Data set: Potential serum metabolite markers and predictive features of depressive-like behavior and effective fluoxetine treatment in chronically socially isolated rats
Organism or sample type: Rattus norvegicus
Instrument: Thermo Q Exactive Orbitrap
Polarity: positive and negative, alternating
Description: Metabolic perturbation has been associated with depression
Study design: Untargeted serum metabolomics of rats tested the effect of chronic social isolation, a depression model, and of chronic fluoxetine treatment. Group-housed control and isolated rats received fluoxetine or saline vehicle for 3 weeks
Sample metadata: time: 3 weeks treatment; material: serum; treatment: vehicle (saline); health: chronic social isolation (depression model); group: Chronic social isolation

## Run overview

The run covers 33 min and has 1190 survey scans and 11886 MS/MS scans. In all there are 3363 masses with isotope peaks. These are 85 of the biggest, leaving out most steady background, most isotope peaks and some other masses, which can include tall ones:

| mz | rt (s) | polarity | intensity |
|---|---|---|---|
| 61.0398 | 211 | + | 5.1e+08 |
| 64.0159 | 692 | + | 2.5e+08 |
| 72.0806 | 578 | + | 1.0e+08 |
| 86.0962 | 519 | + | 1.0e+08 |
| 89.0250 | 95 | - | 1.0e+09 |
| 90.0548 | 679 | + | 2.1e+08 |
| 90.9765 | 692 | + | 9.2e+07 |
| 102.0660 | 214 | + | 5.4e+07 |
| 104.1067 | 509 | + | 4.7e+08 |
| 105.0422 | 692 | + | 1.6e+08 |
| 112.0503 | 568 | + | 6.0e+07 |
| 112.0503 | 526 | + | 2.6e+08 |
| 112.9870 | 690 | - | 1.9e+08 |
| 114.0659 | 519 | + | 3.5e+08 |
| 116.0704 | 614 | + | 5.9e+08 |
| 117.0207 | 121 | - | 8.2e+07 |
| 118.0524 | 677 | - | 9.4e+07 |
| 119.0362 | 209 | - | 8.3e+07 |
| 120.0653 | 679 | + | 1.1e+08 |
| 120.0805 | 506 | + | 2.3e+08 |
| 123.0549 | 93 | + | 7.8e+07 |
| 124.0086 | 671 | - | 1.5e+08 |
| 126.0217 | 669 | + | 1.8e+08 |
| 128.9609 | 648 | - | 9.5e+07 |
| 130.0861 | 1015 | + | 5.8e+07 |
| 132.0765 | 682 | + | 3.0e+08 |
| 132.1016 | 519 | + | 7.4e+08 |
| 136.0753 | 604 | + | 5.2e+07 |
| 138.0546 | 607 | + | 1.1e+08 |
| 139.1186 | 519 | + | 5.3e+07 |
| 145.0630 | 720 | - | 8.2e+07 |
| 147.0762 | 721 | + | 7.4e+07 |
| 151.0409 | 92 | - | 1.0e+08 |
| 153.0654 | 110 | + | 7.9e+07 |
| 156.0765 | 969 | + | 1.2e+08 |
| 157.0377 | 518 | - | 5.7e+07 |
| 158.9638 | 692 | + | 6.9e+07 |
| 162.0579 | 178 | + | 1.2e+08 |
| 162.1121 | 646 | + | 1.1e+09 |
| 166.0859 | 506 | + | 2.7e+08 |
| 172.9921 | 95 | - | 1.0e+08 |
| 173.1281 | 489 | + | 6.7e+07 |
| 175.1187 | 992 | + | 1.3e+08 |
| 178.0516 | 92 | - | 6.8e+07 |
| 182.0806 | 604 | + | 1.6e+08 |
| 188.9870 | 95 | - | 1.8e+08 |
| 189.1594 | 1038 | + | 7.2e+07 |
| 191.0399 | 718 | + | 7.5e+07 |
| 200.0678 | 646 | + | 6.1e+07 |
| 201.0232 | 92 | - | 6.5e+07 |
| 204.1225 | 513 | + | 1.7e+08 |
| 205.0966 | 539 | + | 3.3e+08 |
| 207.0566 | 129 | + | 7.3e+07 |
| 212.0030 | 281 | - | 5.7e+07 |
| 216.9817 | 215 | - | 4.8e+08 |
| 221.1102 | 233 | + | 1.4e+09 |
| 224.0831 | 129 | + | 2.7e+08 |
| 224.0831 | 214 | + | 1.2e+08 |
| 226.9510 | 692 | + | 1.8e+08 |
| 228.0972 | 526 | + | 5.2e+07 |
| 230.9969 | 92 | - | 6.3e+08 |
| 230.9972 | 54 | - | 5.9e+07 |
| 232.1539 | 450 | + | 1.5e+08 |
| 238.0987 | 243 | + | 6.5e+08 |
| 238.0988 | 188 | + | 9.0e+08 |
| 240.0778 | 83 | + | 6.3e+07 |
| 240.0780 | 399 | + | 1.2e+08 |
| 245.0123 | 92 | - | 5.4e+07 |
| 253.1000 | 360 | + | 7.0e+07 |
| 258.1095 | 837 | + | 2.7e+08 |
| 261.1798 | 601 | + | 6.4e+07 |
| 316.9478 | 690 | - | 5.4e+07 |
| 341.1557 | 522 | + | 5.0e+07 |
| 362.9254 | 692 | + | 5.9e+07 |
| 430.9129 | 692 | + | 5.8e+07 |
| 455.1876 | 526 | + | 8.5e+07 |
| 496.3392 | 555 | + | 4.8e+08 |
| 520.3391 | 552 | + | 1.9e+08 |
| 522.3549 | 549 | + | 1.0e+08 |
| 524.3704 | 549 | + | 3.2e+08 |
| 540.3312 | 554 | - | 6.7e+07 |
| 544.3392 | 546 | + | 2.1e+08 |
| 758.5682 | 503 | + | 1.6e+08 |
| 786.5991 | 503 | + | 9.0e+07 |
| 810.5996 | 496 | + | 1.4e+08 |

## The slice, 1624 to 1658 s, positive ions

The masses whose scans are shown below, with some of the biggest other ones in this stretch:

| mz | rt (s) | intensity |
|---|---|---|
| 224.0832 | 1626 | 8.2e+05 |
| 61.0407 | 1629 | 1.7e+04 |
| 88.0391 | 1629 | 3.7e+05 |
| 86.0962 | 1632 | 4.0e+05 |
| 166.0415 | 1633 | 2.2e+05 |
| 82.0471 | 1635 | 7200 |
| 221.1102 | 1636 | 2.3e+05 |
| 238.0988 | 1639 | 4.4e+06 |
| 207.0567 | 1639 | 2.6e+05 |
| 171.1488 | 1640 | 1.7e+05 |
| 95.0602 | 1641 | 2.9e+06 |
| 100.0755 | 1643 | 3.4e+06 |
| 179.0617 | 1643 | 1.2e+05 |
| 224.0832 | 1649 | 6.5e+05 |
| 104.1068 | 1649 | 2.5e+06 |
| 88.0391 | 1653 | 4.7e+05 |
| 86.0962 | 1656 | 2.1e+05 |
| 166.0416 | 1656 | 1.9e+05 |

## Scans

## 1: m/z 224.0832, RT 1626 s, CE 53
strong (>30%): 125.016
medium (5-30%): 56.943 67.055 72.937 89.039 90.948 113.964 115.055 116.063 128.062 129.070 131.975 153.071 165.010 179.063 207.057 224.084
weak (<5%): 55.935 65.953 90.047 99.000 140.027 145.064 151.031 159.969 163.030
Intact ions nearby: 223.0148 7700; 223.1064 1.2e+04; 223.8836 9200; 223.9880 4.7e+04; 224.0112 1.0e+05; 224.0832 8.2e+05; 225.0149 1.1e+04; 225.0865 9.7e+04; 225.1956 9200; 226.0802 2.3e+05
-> Ion formula C12H15ClNO+; adduct and structure open. (p = 1.00).
Assigned peaks:
  67.055 C5H7+
  89.039 C7H5+
  115.055 C9H7+
  125.016 C7H6Cl+
  128.062 C10H8+•
  129.070 C10H9+
  165.010 C9H6ClO+
  179.063 C11H12Cl+
  207.057 C12H12ClO+
  224.084 C12H15ClNO+ (precursor)

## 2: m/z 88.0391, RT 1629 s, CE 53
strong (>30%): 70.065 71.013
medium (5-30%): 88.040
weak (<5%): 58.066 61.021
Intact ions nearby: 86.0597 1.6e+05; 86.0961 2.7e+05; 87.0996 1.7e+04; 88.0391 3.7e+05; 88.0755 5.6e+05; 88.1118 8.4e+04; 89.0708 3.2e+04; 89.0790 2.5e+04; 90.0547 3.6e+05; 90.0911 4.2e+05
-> Ion formula C3H6NO2+; adduct and structure open. (p = 1.00).
Assigned peaks:
  71.013 C3H3O2+
  88.040 C3H6NO2+ (precursor)

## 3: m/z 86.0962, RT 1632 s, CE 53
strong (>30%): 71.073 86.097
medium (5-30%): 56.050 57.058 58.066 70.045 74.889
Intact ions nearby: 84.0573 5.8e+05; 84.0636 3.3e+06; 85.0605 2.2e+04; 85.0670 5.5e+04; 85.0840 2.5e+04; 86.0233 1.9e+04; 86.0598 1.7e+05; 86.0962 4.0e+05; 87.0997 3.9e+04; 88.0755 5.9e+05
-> Ion formula C5H12N+; adduct and structure open. (p = 1.00).
Assigned peaks:
  56.050 C3H6N+
  58.066 C3H8N+
  86.097 C5H12N+ (precursor)

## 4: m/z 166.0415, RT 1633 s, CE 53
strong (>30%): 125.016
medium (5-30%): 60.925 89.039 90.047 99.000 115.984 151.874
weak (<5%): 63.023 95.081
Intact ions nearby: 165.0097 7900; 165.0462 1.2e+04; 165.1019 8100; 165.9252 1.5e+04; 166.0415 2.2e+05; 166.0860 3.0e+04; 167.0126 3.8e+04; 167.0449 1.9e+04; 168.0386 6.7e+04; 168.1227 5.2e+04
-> Ion formula C9H9ClN+; adduct and structure open. (p = 0.99). Likely class: Benzene and substituted derivatives.
Assigned peaks:
  63.023 C5H3+
  89.039 C7H5+
  90.047 C7H6+•
  99.000 C5H4Cl+
  125.016 C7H6Cl+

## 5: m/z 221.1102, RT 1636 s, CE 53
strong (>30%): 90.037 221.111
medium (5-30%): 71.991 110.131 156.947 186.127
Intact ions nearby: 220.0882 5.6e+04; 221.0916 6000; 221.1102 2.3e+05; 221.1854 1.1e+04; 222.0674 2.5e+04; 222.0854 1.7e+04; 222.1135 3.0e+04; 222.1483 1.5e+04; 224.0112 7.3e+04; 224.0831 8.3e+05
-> C12H16N2S, seen as [M+H]+; assigned to Xylazine, Cc1cccc(C)c1NC1=NCCCS1. (p = 0.96).
Assigned peaks:
  71.991 C2H2NS+
  90.037 C3H8NS+
  221.111 C12H17N2S+ (precursor)
Candidates for C12H16N2S [M+H]+, with the chance of each:
  Xylazine, Cc1cccc(C)c1NC1=NCCCS1, p=0.96
  other, p=0.04

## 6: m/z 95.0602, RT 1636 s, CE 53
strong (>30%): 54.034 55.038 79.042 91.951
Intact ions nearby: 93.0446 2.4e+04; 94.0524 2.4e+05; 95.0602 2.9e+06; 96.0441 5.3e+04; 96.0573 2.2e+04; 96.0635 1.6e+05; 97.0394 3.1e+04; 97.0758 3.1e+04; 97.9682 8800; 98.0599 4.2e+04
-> Ion formula C5H7N2+; adduct and structure open. (p = 0.97).
Assigned peaks:
  54.034 C3H4N+
  79.042 C5H5N+•

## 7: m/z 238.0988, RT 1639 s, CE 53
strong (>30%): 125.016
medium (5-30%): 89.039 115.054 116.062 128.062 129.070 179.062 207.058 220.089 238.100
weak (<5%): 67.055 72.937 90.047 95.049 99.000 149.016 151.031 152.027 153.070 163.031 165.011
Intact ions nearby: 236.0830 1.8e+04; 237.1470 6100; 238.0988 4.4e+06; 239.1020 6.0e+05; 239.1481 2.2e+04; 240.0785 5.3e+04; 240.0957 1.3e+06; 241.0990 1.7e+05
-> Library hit: Ketamine; C13H16ClNO; [M+H]+; CNC1(c2ccccc2Cl)CCCCC1=O. Regioisomers cannot be ruled out by MS2.
Assigned peaks:
  67.055 C5H7+
  89.039 C7H5+
  99.000 C5H4Cl+
  115.054 C9H7+
  125.016 C7H6Cl+ chlorobenzyl
  128.062 C10H8+•
  129.070 C10H9+
  149.016 C9H6Cl+
  151.031 C9H8Cl+
  152.027 C8H7ClN+
  163.031 C10H8Cl+
  165.011 C9H6ClO+
  238.100 C13H17ClNO+ (precursor)

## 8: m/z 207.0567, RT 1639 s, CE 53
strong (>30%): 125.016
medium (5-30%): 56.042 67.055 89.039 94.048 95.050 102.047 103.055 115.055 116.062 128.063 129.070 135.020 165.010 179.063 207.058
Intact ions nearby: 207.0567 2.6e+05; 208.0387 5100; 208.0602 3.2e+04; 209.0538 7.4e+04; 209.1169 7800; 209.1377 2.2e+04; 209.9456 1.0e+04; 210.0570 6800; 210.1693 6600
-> Ion formula C12H12ClO+; adduct and structure open. (p = 0.99).
Assigned peaks:
  67.055 C5H7+
  89.039 C7H5+
  95.050 C6H7O+
  102.047 C8H6+•
  103.055 C8H7+
  115.055 C9H7+
  116.062 C9H8+•
  125.016 C7H6Cl+
  128.063 C10H8+•
  129.070 C10H9+
  165.010 C9H6ClO+
  179.063 C11H12Cl+
  207.058 C12H12ClO+ (precursor)

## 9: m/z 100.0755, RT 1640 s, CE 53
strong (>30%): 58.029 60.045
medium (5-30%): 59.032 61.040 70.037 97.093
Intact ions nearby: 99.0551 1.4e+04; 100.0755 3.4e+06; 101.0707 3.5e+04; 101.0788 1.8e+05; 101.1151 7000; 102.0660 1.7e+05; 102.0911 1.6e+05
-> Ion formula C5H10NO+; adduct and structure open. (p = 1.00).
Assigned peaks:
  58.029 C2H4NO+
  60.045 C2H6NO+

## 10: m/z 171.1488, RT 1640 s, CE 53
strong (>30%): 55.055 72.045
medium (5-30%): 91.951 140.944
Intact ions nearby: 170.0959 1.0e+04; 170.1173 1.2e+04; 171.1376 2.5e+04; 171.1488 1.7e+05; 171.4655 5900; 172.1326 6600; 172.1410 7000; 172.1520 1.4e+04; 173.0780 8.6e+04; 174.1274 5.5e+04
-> Ion formula C9H19N2O+; adduct and structure open. (p = 0.99).
Assigned peaks:
  55.055 C4H7+
  72.045 C3H6NO+

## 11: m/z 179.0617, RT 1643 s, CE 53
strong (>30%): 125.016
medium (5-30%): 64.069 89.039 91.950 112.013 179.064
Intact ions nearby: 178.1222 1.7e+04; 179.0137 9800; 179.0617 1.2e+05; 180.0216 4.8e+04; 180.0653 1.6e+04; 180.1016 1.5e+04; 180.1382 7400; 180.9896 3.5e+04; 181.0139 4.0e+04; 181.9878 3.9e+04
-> Ion formula C11H12Cl+; adduct and structure open. May be an in-source fragment. (p = 0.92).
Assigned peaks:
  89.039 C7H5+
  125.016 C7H6Cl+
  179.064 C11H12Cl+ (precursor)

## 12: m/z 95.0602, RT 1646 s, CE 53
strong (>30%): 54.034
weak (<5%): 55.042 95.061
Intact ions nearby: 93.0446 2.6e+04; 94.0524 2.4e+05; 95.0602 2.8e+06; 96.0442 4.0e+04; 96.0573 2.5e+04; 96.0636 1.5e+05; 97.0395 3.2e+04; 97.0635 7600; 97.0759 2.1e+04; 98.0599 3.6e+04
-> Ion formula C5H7N2+; adduct and structure open. (p = 0.96).
Assigned peaks:
  54.034 C3H4N+
  95.061 C5H7N2+ (precursor)

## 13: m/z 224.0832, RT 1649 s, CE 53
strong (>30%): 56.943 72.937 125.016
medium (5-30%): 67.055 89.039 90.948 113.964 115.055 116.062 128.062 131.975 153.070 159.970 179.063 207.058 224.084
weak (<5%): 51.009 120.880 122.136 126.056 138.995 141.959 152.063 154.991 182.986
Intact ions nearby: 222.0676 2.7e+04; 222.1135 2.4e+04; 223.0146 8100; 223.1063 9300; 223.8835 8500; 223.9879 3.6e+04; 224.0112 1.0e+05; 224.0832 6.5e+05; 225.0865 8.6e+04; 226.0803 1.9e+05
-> Ion formula C12H15ClNO+; adduct and structure open. (p = 1.00).
Assigned peaks:
  67.055 C5H7+
  89.039 C7H5+
  115.055 C9H7+
  125.016 C7H6Cl+
  138.995 C7H4ClO+
  179.063 C11H12Cl+
  207.058 C12H12ClO+
  224.084 C12H15ClNO+ (precursor)

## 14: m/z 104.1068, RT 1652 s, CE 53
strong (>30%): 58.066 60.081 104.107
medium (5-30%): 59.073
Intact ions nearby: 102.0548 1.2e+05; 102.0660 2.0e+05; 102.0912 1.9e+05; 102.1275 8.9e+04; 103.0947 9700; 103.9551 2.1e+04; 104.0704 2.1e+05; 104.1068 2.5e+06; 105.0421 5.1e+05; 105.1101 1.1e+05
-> Ion formula C5H14NO+; adduct and structure open. (p = 1.00).
Assigned peaks:
  58.066 C3H8N+
  60.081 C3H10N+
  104.107 C5H14NO+ (precursor)

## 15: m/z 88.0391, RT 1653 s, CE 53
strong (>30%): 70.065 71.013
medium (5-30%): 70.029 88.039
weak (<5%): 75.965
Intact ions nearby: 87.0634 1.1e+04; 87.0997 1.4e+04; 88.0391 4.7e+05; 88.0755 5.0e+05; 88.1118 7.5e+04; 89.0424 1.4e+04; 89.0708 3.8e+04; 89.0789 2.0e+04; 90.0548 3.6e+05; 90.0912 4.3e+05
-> Ion formula C3H6NO2+; adduct and structure open. (p = 1.00).
Assigned peaks:
  70.029 C3H4NO+
  71.013 C3H3O2+
  88.039 C3H6NO2+ (precursor)

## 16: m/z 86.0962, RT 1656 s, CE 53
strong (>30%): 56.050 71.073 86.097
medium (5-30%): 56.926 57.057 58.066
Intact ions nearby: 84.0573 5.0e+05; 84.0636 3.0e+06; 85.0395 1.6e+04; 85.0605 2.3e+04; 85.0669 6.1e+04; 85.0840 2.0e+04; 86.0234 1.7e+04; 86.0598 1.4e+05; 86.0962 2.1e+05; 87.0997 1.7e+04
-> Ion formula C5H12N+; adduct and structure open. (p = 1.00). Likely class: Organonitrogen compounds.
Assigned peaks:
  56.050 C3H6N+
  58.066 C3H8N+
  86.097 C5H12N+ (precursor)

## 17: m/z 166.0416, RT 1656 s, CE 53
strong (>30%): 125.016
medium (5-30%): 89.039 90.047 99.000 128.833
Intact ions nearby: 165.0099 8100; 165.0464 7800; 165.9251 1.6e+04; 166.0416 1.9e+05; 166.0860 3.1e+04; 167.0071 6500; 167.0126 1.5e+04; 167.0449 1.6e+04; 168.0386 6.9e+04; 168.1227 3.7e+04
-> Ion formula C9H9ClN+; adduct and structure open. (p = 0.99).
Assigned peaks:
  89.039 C7H5+
  99.000 C5H4Cl+
  125.016 C7H6Cl+

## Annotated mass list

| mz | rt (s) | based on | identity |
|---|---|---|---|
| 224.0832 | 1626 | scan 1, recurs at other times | C12H15ClNO+ (perhaps background, or a peak's tail) |
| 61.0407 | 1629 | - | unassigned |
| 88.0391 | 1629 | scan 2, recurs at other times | C3H6NO2+ (perhaps background, or a peak's tail) |
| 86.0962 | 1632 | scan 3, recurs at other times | C5H12N+ (perhaps background, or a peak's tail) |
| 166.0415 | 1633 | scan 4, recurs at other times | C9H9ClN+ (perhaps background, or a peak's tail) |
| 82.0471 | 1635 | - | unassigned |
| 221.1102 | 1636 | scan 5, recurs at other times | Xylazine, C12H16N2S [M+H]+ (perhaps background, or a peak's tail) |
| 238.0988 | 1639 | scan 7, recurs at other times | putatively Ketamine, C13H16ClNO [M+H]+ (perhaps background, or a peak's tail) |
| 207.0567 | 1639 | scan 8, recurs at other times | C12H12ClO+ (perhaps background, or a peak's tail) |
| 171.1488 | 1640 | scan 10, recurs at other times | C9H19N2O+ (perhaps background, or a peak's tail) |
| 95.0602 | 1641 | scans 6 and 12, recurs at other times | C5H7N2+ (perhaps background, or a peak's tail) |
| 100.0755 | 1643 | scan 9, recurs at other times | C5H10NO+ (perhaps background, or a peak's tail) |
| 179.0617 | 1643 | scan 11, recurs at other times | probably C11H12Cl+ (perhaps background, or a peak's tail) |
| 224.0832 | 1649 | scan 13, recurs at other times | C12H15ClNO+ (perhaps background, or a peak's tail) |
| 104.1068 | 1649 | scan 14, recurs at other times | C5H14NO+ (perhaps background, or a peak's tail) |
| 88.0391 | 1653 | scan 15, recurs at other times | C3H6NO2+ (perhaps background, or a peak's tail) |
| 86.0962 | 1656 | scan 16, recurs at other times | C5H12N+ (perhaps background, or a peak's tail) |
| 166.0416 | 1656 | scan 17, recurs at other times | C9H9ClN+ (perhaps background, or a peak's tail) |